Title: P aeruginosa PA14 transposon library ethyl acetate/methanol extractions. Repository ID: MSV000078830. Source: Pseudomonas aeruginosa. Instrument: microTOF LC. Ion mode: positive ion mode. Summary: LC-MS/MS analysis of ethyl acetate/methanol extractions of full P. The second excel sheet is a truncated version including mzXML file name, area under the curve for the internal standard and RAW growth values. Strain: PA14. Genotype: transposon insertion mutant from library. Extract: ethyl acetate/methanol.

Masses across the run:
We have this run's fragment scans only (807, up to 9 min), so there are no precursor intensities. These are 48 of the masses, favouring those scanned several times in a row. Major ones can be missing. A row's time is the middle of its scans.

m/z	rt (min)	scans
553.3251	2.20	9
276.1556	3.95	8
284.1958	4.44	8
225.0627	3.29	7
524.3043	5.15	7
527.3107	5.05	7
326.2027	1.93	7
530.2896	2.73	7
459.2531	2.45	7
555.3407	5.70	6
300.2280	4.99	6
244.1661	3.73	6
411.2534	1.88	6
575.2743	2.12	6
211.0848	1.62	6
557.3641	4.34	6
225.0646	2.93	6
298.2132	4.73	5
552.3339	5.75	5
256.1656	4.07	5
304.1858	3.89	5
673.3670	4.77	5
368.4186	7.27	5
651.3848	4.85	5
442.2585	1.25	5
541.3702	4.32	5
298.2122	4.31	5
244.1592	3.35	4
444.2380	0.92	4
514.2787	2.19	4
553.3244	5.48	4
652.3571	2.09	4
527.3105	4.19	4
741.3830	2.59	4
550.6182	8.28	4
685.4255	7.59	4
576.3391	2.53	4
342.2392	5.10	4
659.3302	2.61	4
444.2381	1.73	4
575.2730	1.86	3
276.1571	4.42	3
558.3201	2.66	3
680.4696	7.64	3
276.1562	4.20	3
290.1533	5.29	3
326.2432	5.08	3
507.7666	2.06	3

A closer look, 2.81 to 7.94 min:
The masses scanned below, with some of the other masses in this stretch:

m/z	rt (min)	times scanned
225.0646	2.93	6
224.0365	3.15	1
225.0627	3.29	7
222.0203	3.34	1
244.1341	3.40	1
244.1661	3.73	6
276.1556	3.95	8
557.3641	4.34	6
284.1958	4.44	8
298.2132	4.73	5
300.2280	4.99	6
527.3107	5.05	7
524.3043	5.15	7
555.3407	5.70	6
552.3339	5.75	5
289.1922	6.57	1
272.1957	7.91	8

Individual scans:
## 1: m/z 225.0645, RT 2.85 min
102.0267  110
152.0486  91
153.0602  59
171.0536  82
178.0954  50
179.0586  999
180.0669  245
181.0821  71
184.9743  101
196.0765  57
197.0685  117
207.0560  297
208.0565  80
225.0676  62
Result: [M+H]+ of C13H8N2O2, probably phenazine-1-carboxylic acid, O=C(O)c1cccc2nc3ccccc3nc12. This scan alone may not settle the call. Estimated probability 0.73.
Candidates for C13H8N2O2 [M+H]+, with the chance of each:
- phenazine-1-carboxylic acid, O=C(O)c1cccc2nc3ccccc3nc12 (73%)
- not listed (27%)
Annotated peaks:
- 152.0486: C11H6N+ loss of C2H3NO2
- 171.0536: C10H7N2O+ loss of C3H2O
- 179.0586: C12H7N2+ loss of CH2O2
- 207.0560: C13H7N2O+ loss of H2O
- 225.0676: C13H9N2O2+ (precursor)

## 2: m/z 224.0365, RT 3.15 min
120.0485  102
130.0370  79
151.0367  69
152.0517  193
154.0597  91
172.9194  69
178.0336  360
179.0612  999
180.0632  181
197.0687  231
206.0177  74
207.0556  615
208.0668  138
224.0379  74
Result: Best ion formula, uncertain: C10H10NO3S+. Much of the strong signal is not assigned to this ion.

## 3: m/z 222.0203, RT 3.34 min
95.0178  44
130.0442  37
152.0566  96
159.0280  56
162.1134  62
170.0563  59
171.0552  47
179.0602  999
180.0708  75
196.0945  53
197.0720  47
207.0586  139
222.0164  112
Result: Best ion formula, uncertain: C10H8NO3S+. This scan alone may not settle the call. Much of the strong signal is not assigned to this ion.

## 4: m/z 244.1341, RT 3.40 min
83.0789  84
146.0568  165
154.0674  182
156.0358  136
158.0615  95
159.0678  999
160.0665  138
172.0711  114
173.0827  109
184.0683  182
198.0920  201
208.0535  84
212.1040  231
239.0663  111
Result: C15H18NO2+; most likely C15H17NO2 as [M+H]+. No structure assigned. Estimated probability 0.77.
Annotated peaks:
- 158.0615: C10H8NO+ loss of C5H10O
- 198.0920: C13H12NO+ loss of C2H6O

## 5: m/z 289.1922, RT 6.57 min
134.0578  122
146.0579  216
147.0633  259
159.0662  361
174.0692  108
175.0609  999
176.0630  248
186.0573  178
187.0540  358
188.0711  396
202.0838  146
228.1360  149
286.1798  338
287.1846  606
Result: Best ion formula, uncertain: C17H25N2O2+.

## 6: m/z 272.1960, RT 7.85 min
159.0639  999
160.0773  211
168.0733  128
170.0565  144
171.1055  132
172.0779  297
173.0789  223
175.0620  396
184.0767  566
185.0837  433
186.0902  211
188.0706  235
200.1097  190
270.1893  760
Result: Probably not a sample metabolite as such: magnesium adduct ion, MgC13H27N3Na+. This scan alone may not settle the call. Estimated probability 0.60.

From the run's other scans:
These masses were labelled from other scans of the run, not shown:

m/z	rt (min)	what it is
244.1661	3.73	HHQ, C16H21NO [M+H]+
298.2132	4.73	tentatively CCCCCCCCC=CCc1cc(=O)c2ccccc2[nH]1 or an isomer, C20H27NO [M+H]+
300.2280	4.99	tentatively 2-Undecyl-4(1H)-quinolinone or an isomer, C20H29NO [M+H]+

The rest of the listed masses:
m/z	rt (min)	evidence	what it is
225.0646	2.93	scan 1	likely phenazine-1-carboxylic acid, C13H8N2O2 [M+H]+
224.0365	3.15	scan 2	tentatively C10H10NO3S+ (the spectrum may be mixed)
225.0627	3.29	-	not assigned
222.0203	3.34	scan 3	tentatively C10H8NO3S+ (the spectrum may be mixed)
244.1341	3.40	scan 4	probably C15H17NO2 [M+H]+
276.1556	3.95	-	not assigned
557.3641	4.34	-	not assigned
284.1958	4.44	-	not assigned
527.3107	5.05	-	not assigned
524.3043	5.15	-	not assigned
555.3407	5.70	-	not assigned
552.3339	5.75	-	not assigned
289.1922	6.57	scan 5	tentatively C17H25N2O2+
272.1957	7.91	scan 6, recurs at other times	probably a magnesium adduct ion (perhaps background, or a peak's tail)